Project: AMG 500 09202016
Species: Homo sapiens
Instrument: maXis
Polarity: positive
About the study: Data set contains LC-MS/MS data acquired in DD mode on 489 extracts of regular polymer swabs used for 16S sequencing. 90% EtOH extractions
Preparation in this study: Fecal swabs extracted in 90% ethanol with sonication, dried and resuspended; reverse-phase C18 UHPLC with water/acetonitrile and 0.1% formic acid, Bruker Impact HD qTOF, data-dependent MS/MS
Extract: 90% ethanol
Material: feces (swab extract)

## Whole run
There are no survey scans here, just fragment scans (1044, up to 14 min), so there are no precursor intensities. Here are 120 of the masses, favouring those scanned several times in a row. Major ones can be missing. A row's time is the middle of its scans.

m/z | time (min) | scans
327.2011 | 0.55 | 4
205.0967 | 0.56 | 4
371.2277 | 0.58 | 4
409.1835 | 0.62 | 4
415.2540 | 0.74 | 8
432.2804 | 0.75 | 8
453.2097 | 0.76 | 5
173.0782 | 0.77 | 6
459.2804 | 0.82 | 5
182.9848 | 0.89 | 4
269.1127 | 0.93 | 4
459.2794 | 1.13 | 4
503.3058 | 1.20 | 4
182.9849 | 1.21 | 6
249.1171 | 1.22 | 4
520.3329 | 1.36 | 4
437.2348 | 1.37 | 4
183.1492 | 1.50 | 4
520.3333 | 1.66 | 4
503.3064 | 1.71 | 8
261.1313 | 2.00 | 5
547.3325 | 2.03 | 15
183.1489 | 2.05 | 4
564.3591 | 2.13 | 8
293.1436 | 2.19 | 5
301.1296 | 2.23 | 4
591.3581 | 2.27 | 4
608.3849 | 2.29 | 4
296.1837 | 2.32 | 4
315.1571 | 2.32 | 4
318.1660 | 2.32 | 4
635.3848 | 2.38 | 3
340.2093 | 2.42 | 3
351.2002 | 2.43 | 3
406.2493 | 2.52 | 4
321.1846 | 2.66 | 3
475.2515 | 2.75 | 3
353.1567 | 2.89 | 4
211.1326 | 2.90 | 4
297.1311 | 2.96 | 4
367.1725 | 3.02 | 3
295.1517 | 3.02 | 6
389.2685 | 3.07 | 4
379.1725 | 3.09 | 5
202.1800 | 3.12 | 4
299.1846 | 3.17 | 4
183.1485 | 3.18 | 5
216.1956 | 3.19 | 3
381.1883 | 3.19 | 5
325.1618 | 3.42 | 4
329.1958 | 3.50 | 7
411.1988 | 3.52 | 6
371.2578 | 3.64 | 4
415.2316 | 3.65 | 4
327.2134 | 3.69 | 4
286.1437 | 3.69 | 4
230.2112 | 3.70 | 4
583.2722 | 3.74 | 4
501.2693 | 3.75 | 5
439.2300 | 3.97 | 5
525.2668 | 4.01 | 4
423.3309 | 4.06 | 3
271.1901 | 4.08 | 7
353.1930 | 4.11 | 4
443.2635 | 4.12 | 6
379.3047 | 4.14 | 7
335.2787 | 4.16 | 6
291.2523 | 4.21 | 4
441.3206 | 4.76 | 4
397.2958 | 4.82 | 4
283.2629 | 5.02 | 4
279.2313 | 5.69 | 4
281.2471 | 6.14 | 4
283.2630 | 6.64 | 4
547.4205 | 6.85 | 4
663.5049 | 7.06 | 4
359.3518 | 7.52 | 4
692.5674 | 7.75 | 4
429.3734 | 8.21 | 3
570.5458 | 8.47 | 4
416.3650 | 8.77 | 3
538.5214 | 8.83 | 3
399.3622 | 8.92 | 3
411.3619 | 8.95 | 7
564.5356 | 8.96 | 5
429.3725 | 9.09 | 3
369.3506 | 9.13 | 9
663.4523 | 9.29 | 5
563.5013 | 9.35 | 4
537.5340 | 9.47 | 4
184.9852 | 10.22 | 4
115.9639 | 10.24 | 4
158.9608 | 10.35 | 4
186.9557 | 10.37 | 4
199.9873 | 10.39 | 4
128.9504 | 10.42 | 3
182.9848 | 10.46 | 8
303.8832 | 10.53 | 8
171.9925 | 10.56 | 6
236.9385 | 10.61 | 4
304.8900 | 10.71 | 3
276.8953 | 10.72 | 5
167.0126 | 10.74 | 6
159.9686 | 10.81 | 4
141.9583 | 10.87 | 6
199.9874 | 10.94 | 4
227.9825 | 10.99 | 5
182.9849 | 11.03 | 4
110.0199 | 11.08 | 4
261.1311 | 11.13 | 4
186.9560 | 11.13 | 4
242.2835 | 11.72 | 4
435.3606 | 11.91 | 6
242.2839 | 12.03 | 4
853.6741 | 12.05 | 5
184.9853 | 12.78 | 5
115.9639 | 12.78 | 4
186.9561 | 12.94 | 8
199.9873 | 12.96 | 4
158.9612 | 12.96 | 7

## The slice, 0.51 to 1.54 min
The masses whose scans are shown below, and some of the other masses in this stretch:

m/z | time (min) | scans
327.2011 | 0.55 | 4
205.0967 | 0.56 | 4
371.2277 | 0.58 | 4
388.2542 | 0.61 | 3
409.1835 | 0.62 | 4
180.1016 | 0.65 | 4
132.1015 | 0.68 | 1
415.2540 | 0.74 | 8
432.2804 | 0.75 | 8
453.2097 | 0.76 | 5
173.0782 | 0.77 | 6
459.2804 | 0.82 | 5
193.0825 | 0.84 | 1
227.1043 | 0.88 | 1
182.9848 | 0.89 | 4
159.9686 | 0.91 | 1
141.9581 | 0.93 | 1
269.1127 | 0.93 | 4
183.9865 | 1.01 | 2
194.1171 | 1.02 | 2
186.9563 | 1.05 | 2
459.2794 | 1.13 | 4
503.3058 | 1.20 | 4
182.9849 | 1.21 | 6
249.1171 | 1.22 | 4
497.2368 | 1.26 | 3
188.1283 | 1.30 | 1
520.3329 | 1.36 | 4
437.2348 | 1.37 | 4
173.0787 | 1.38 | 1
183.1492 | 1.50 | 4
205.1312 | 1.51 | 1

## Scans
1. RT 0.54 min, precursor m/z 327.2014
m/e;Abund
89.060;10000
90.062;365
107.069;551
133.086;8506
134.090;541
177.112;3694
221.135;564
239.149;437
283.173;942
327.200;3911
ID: [M+H]+ of C14H30O8: heptaethylene glycol, OCCOCCOCCOCCOCCOCCOCCO, or an isomer much like it. (p = 0.97).
Chance of each structure for C14H30O8 [M+H]+:
  heptaethylene glycol, OCCOCCOCCOCCOCCOCCOCCO, p=48%
  not listed, p=52%
Peak formulas, by exact mass:
  89.060 C4H9O2+
  133.086 C6H13O3+
  177.112 C8H17O4+
  239.149 C10H23O6+ (loss of C4H8O2)
  283.173 C12H27O7+ (loss of C2H4O)
  327.200 C14H31O8+ (precursor)

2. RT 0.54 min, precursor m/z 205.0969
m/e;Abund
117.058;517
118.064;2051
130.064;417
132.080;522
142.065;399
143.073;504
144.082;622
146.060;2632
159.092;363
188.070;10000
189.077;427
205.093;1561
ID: C11H12N2O2, seen as [M+H]+. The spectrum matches Tryptophan, c1ccc2[nH]cc(CC(N)C(=O)O)c2c1 (MSI level 2). Alternative with the same formula: O=C(O)CNCc1c[nH]c2ccccc12.
Peak formulas, by exact mass:
  130.064 C9H8N+ (loss of C2H5NO2)
  132.080 C9H10N+ (loss of C2H3NO2)
  142.065 C10H8N+ (loss of CH5NO2)
  146.060 C9H8NO+ (loss of C2H5NO)
  159.092 C10H11N2+ (loss of CH2O2)
  188.070 C11H10NO2+ (loss of NH3)

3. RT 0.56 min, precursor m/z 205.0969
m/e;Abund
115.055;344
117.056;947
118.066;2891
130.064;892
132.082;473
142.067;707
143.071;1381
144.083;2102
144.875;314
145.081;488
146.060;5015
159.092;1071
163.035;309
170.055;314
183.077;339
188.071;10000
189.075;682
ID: Putatively Tryptophan (C11H12N2O2, [M+H]+): c12ccccc1c(CC(N)C(=O)O)c[nH]2.
Peak formulas, by exact mass:
  118.066 C8H8N+ (piece *c1c[nH]c2ccccc12)
  130.064 C9H8N+ indolylmethyl (quinolinium)
  146.060 C9H8NO+ (loss of C2H5NO)
  159.092 C10H11N2+ tryptophan immonium
  188.071 C11H10NO2+ (loss of NH3)

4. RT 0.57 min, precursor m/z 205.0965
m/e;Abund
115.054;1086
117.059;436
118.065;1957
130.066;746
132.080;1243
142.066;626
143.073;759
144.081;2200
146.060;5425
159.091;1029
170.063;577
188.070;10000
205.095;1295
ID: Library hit: Tryptophan; C11H12N2O2; [M+H]+; NC(Cc1c[nH]c2ccccc12)C(=O)O. The spectrum does not separate it from O=C(O)CNCc1c[nH]c2ccccc12.
Peak formulas, by exact mass:
  115.054 C9H7+ (loss of C2H6N2O2)
  118.065 C8H8N+ (loss of C3H5NO2)
  130.066 C9H8N+ (loss of C2H5NO2)
  132.080 C9H10N+ (loss of C2H3NO2)
  144.081 C10H10N+ (loss of CH3NO2)
  146.060 C9H8NO+ (loss of C2H5NO)
  159.091 C10H11N2+ (loss of CH2O2)
  188.070 C11H10NO2+ (loss of NH3)
  205.095 C11H13N2O2+ (precursor)

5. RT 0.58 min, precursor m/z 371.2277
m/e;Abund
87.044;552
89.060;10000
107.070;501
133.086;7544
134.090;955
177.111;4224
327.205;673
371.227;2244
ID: The ion is C16H35O9+. (p = 0.99).
Peak formulas, by exact mass:
  87.044 C4H7O2+
  89.060 C4H9O2+
  107.070 C4H11O3+
  133.086 C6H13O3+
  177.111 C8H17O4+
  371.227 C16H35O9+ (precursor)

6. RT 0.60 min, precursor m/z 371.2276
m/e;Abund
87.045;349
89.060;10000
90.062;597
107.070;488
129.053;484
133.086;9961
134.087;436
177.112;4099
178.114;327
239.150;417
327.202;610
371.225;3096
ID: [M+H]+ of C16H34O9: Octaethylene glycol, OCCOCCOCCOCCOCCOCCOCCOCCO. (p = 0.91).
Chance of each structure for C16H34O9 [M+H]+:
  Octaethylene glycol, OCCOCCOCCOCCOCCOCCOCCOCCO, p=91%
  not listed, p=9%
Peak formulas, by exact mass:
  89.060 C4H9O2+ (piece *CCOCCO)
  107.070 C4H11O3+ (piece *OCCOCCO)
  133.086 C6H13O3+ (piece *CCOCCOCCO)
  177.112 C8H17O4+ (piece *CCOCCOCCOCCO)
  239.150 C10H23O6+ (piece *OCCOCCOCCOCCOCCO)
  327.202 C14H31O8+ (loss of C2H4O)
  371.225 C16H35O9+ (precursor)

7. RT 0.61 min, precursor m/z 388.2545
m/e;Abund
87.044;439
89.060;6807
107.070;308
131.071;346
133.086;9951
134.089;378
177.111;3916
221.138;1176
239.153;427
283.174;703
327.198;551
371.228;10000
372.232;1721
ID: Comes out with scan 6, and together they fit one molecule, C16H34O9, as [M+H]+ there and [M+NH4]+ here. [M+NH4]+ of C16H34O9: Octaethylene glycol, OCCOCCOCCOCCOCCOCCOCCOCCO. (p = 0.91).
Chance of each structure for C16H34O9 [M+NH4]+:
  Octaethylene glycol, OCCOCCOCCOCCOCCOCCOCCOCCO, p=91%
  not listed, p=9%
Peak formulas, by exact mass:
  87.044 C4H7O2+
  89.060 C4H9O2+ (piece *CCOCCO)
  133.086 C6H13O3+ (piece *CCOCCOCCO)
  177.111 C8H17O4+ (piece *CCOCCOCCOCCO)
  283.174 C12H27O7+ (piece *OCCOCCOCCOCCOCCOCCO)
  371.228 C16H35O9+ (loss of NH3)

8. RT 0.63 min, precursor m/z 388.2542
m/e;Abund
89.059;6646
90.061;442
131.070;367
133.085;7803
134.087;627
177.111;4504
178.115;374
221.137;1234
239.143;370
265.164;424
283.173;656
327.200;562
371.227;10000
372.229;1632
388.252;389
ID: Comes out with scan 6, and the two masses fit one molecule, C16H34O9, as [M+H]+ there and [M+NH4]+ here. [M+NH4]+ of C16H34O9: Octaethylene glycol, OCCOCCOCCOCCOCCOCCOCCOCCO. (p = 0.90). Likely class: Organooxygen compounds.
Chance of each structure for C16H34O9 [M+NH4]+:
  Octaethylene glycol, OCCOCCOCCOCCOCCOCCOCCOCCO, p=90%
  not listed, p=10%
Peak formulas, by exact mass:
  89.059 C4H9O2+ (piece *CCOCCO)
  133.085 C6H13O3+ (piece *CCOCCOCCO)
  177.111 C8H17O4+ (piece *CCOCCOCCOCCO)
  283.173 C12H27O7+ (piece *OCCOCCOCCOCCOCCOCCO)
  327.200 C14H31O8+ (piece *OCCOCCOCCOCCOCCOCCOCCO)
  371.227 C16H35O9+ (loss of NH3)
  388.252 C16H38NO9+ (precursor)

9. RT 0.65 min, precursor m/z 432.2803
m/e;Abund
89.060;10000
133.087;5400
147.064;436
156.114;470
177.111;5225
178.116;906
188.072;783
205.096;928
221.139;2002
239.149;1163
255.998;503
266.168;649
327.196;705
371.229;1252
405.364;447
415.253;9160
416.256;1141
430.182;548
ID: The ion is C18H42NO10+. (p = 1.00). Likely class: Organooxygen compounds.
Peak formulas, by exact mass:
  89.060 C4H9O2+
  177.111 C8H17O4+
  221.139 C13H19NO2+•
  239.149 C10H23O6+
  371.229 C16H35O9+ (loss of C2H7NO)
  415.253 C18H39O10+ (loss of NH3)

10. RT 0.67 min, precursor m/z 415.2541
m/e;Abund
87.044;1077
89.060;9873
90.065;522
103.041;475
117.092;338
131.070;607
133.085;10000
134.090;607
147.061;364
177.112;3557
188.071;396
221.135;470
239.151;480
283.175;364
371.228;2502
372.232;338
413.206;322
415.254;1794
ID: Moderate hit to Nonaethylene glycol, OCCOCCOCCOCCOCCOCCOCCOCCOCCO; C18H38O10 as [M+H]+. The formula is firmer than the structure.
Peak formulas, by exact mass:
  87.044 C4H7O2+
  89.060 C4H9O2+
  131.070 C6H11O3+
  133.085 C6H13O3+
  177.112 C8H17O4+
  283.175 C12H27O7+
  371.228 C16H35O9+ (loss of C2H4O)
  415.254 C18H39O10+ (precursor)

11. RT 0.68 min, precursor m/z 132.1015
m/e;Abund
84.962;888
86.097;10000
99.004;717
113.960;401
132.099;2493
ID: Ion C6H14NO2+, likely [M+H]+ of C6H13NO2; structure open. (p = 0.99).
Chance of each structure for C6H13NO2 [M+H]+:
  Leucine, CC(C)CC(N)C(=O)O, p=49%
  Isoleucine, CCC(C)C(N)C(=O)O, p=7%
  not listed, p=44%
Peak formulas, by exact mass:
  86.097 C5H12N+ (loss of CH2O2)

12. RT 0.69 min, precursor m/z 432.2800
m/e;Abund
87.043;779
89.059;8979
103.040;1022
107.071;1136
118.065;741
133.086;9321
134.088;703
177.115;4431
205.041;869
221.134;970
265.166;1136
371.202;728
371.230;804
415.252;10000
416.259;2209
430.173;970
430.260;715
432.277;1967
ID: Elutes with scan 10, and the two masses fit one molecule, C18H38O10, as [M+H]+ there and [M+NH4]+ here. The ion is then C18H42NO10+.
Peak formulas, by exact mass:
  87.043 C4H7O2+
  89.059 C4H9O2+
  107.071 C4H11O3+
  133.086 C6H13O3+
  177.115 C11H15NO+•
  415.252 C18H39O10+ (loss of NH3)
  432.277 C18H42NO10+ (precursor)

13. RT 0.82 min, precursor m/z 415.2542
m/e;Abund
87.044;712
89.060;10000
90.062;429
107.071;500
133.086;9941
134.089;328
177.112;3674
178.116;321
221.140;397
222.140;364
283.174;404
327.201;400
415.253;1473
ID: [M+H]+ of Nonaethylene glycol (C18H38O10); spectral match. O(CCOCCOCCOCCO)CCOCCOCCOCCOCCO.
Peak formulas, by exact mass:
  87.044 C4H7O2+
  89.060 C4H9O2+ (piece *CCOCCO)
  107.071 C4H11O3+ (piece *OCCOCCO)
  133.086 C6H13O3+ (piece *CCOCCOCCO)
  177.112 C8H17O4+ (piece *CCOCCOCCOCCO)
  283.174 C12H27O7+ (piece *OCCOCCOCCOCCOCCOCCO)
  327.201 C14H31O8+ (piece *OCCOCCOCCOCCOCCOCCOCCO)
  415.253 C18H39O10+ (precursor)

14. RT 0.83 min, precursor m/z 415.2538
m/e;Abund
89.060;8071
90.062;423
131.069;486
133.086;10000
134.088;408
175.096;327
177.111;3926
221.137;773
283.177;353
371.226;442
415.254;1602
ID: [M+H]+, C18H38O10, OCCOCCOCCOCCOCCOCCOCCOCCOCCO, Nonaethylene glycol [level 2].
Peak formulas, by exact mass:
  89.060 C4H9O2+ (piece *CCOCCO)
  131.069 C6H11O3+
  133.086 C6H13O3+ (piece *CCOCCOCCO)
  175.096 C8H15O4+
  177.111 C8H17O4+ (piece *CCOCCOCCOCCO)
  221.137 C10H21O5+ (piece *CCOCCOCCOCCOCCO)
  371.226 C16H35O9+ (loss of C2H4O)
  415.254 C18H39O10+ (precursor)

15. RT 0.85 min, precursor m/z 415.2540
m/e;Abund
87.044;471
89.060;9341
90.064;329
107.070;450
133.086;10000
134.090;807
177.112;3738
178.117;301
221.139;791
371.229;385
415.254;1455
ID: [M+H]+ of Nonaethylene glycol (C18H38O10); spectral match. OCCOCCOCCOCCOCCOCCOCCOCCOCCO.
Peak formulas, by exact mass:
  87.044 C4H7O2+
  89.060 C4H9O2+ (piece *CCOCCO)
  107.070 C4H11O3+ (piece *OCCOCCO)
  133.086 C6H13O3+ (piece *CCOCCOCCO)
  177.112 C8H17O4+ (piece *CCOCCOCCOCCO)
  221.139 C10H21O5+ (piece *CCOCCOCCOCCOCCO)
  415.254 C18H39O10+ (precursor)

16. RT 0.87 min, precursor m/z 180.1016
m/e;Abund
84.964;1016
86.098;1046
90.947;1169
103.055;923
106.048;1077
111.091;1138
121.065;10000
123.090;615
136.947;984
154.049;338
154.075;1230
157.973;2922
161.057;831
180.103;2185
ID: The ion is C10H14NO2+. (p = 0.97).
Peak formulas, by exact mass:
  121.065 C8H9O+ (loss of C2H5NO)
  180.103 C10H14NO2+ (precursor)

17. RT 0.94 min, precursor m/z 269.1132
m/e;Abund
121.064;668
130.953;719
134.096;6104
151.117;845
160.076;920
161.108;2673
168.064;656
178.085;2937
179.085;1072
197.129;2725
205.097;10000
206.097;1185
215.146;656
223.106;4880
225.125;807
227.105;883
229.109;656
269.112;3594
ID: Ion C12H17N2O5+, likely [M+H]+ of C12H16N2O5; structure open. (p = 0.93). Likely class: Carboxylic acids and derivatives.
Chance of each structure for C12H16N2O5 [M+H]+:
  NC(CCCCn1c(C=O)ccc1C(=O)O)C(=O)O (in silico), p=18%
  not listed, p=82%
Peak formulas, by exact mass:
  121.064 C8H9O+
  134.096 C9H12N+
  160.076 C10H10NO+
  161.108 C10H13N2+
  168.064 C8H10NO3+
  178.085 C10H12NO2+ (loss of C2H5NO3)
  197.129 C10H17N2O2+ (loss of C2O3)
  205.097 C11H13N2O2+ (loss of CH2O2 + H2O)
  223.106 C11H15N2O3+ (loss of CH2O2)
  269.112 C12H17N2O5+ (precursor)

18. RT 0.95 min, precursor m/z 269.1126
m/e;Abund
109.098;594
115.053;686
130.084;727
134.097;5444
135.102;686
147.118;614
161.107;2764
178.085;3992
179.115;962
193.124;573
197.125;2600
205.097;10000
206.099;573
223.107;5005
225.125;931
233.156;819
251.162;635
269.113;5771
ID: Ion C12H17N2O5+, likely [M+H]+ of C12H16N2O5; structure open. (p = 0.94).
Chance of each structure for C12H16N2O5 [M+H]+:
  NC(CCCCn1c(C=O)ccc1C(=O)O)C(=O)O (in silico), p=18%
  not listed, p=82%
Peak formulas, by exact mass:
  134.097 C9H12N+
  161.107 C10H13N2+
  178.085 C10H12NO2+ (loss of C2H5NO3)
  205.097 C11H13N2O2+ (loss of CH2O2 + H2O)
  223.107 C11H15N2O3+ (loss of CH2O2)
  269.113 C12H17N2O5+ (precursor)

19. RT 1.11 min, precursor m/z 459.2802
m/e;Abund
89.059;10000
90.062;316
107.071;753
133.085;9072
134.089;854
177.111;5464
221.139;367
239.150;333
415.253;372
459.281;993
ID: C20H42O11, [M+H]+: decaethylene glycol or an isomer (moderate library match). O(CCOCCO)CCOCCOCCOCCOCCOCCOCCOCCO.
Peak formulas, by exact mass:
  89.059 C4H9O2+
  133.085 C6H13O3+
  177.111 C8H17O4+
  221.139 C10H21O5+
  415.253 C18H39O10+ (loss of C2H4O)
  459.281 C20H43O11+ (precursor)

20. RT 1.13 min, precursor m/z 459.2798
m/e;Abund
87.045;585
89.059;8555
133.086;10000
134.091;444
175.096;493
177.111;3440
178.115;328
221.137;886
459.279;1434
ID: [M+H]+ of C20H42O11. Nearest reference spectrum decaethylene glycol, O(CCOCCO)CCOCCOCCOCCOCCOCCOCCOCCO; the fit is partial, so an isomer is as likely.
Peak formulas, by exact mass:
  87.045 C4H7O2+
  89.059 C4H9O2+
  133.086 C6H13O3+
  175.096 C8H15O4+
  177.111 C8H17O4+
  221.137 C10H21O5+
  459.279 C20H43O11+ (precursor)

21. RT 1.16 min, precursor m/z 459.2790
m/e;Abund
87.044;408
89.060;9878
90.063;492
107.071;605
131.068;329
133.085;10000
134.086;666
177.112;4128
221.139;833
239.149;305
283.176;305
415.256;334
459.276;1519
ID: [M+H]+ of C20H42O11. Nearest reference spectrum decaethylene glycol, C(COCCOCCOCCOCCOCCOCCOCCO)OCCOCCO; the fit is partial, so an isomer is as likely.
Peak formulas, by exact mass:
  87.044 C4H7O2+
  89.060 C4H9O2+
  107.071 C4H11O3+
  133.085 C6H13O3+
  177.112 C8H17O4+
  239.149 C10H23O6+
  459.276 C20H43O11+ (precursor)

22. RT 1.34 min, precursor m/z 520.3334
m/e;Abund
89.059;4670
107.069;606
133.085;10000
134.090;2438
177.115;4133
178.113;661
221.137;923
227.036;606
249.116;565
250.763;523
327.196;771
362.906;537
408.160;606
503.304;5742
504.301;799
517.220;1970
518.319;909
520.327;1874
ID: The ion is C22H50NO12+. (p = 1.00). Likely class: Organooxygen compounds.
Peak formulas, by exact mass:
  89.059 C4H9O2+
  107.069 C4H11O3+
  133.085 C6H13O3+
  177.115 C11H15NO+•
  221.137 C10H21O5+
  503.304 C22H47O12+ (loss of NH3)
  504.301 C21H46NO12+ (loss of CH4)
  520.327 C22H50NO12+ (precursor)

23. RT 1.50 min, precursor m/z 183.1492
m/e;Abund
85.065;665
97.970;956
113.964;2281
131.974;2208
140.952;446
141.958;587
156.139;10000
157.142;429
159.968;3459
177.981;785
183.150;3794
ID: Ion C10H19N2O+, likely [M+H]+ of C10H18N2O; structure open. (p = 0.91).
Peak formulas, by exact mass:
  85.065 C5H9O+ (loss of C5H10N2)
  156.139 C9H18NO+ (loss of HCN)
  183.150 C10H19N2O+ (precursor)

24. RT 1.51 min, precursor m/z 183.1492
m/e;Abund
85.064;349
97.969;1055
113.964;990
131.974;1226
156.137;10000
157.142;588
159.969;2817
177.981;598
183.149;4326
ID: Ion C10H19N2O+, likely [M+H]+ of C10H18N2O; structure open. (p = 0.92).
Peak formulas, by exact mass:
  156.137 C9H18NO+ (loss of HCN)
  183.149 C10H19N2O+ (precursor)

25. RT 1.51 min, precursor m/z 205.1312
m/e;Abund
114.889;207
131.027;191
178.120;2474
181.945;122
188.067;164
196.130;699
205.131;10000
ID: Comes out with scan 23, and together they fit one molecule, C10H18N2O, as [M+H]+ there and [M+Na]+ here. So this ion is probably C10H18N2NaO+.
Peak formulas, by exact mass:
  178.120 C9H17NNaO+ (loss of HCN)
  205.131 C10H18N2NaO+ (precursor)

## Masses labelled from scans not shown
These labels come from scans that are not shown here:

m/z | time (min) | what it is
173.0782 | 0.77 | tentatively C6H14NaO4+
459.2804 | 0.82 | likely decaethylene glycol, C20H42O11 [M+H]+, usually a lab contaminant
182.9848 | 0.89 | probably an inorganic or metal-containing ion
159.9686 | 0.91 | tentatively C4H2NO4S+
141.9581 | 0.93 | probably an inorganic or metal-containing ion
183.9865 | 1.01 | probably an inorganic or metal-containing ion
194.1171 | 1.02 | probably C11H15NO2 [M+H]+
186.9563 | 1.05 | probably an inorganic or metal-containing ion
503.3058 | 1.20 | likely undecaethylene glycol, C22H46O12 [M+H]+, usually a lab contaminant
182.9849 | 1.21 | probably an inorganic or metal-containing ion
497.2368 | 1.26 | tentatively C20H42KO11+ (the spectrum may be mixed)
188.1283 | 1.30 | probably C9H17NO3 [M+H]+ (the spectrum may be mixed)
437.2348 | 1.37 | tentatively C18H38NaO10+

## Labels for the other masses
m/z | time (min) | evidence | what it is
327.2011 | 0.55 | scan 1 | heptaethylene glycol or an isomer, C14H30O8 [M+H]+, usually a lab contaminant
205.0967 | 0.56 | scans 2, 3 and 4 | putatively Tryptophan or an isomer, C11H12N2O2 [M+H]+
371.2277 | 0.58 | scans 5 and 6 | Octaethylene glycol, C16H34O9 [M+H]+, usually a lab contaminant
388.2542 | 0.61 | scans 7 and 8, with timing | probably [M+NH4]+ of the molecule that gives 371.2277 (Octaethylene glycol), usually a lab contaminant
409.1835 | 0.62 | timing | probably [M+K]+ of the molecule that gives 371.2277 (Octaethylene glycol), usually a lab contaminant
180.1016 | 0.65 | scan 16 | C10H14NO2+
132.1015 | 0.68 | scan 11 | probably C6H13NO2 [M+H]+
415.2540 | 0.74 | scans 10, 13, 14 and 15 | putatively Nonaethylene glycol, C18H38O10 [M+H]+, usually a lab contaminant
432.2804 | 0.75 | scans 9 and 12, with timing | probably [M+NH4]+ of the molecule that gives 415.2540 (putatively Nonaethylene glycol), usually a lab contaminant
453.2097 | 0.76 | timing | probably [M+K]+ of the molecule that gives 415.2540 (putatively Nonaethylene glycol), usually a lab contaminant
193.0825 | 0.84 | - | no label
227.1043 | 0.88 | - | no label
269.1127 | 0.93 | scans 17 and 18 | probably C12H16N2O5 [M+H]+
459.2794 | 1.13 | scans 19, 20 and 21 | tentatively decaethylene glycol or an isomer, C20H42O11 [M+H]+, usually a lab contaminant
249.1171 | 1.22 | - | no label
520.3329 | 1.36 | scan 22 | C22H50NO12+
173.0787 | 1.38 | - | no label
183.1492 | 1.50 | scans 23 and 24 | probably C10H18N2O [M+H]+
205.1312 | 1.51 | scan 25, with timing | probably [M+Na]+ of the molecule that gives 183.1492 (C10H18N2O)

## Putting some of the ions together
- At 0.58 min, 3 masses probably come from one molecule, Octaethylene glycol (C16H34O9), usually a lab contaminant: 371.2277 [M+H]+, 388.2542 [M+NH4]+ and 409.1835 [M+K]+.
- At 0.74 min, 3 masses probably come from one molecule, putatively Nonaethylene glycol (C18H38O10), usually a lab contaminant: 415.2540 [M+H]+, 432.2804 [M+NH4]+ and 453.2097 [M+K]+.
- At 1.50 min, 2 masses probably come from one molecule, C10H18N2O: 183.1492 [M+H]+ and 205.1312 [M+Na]+.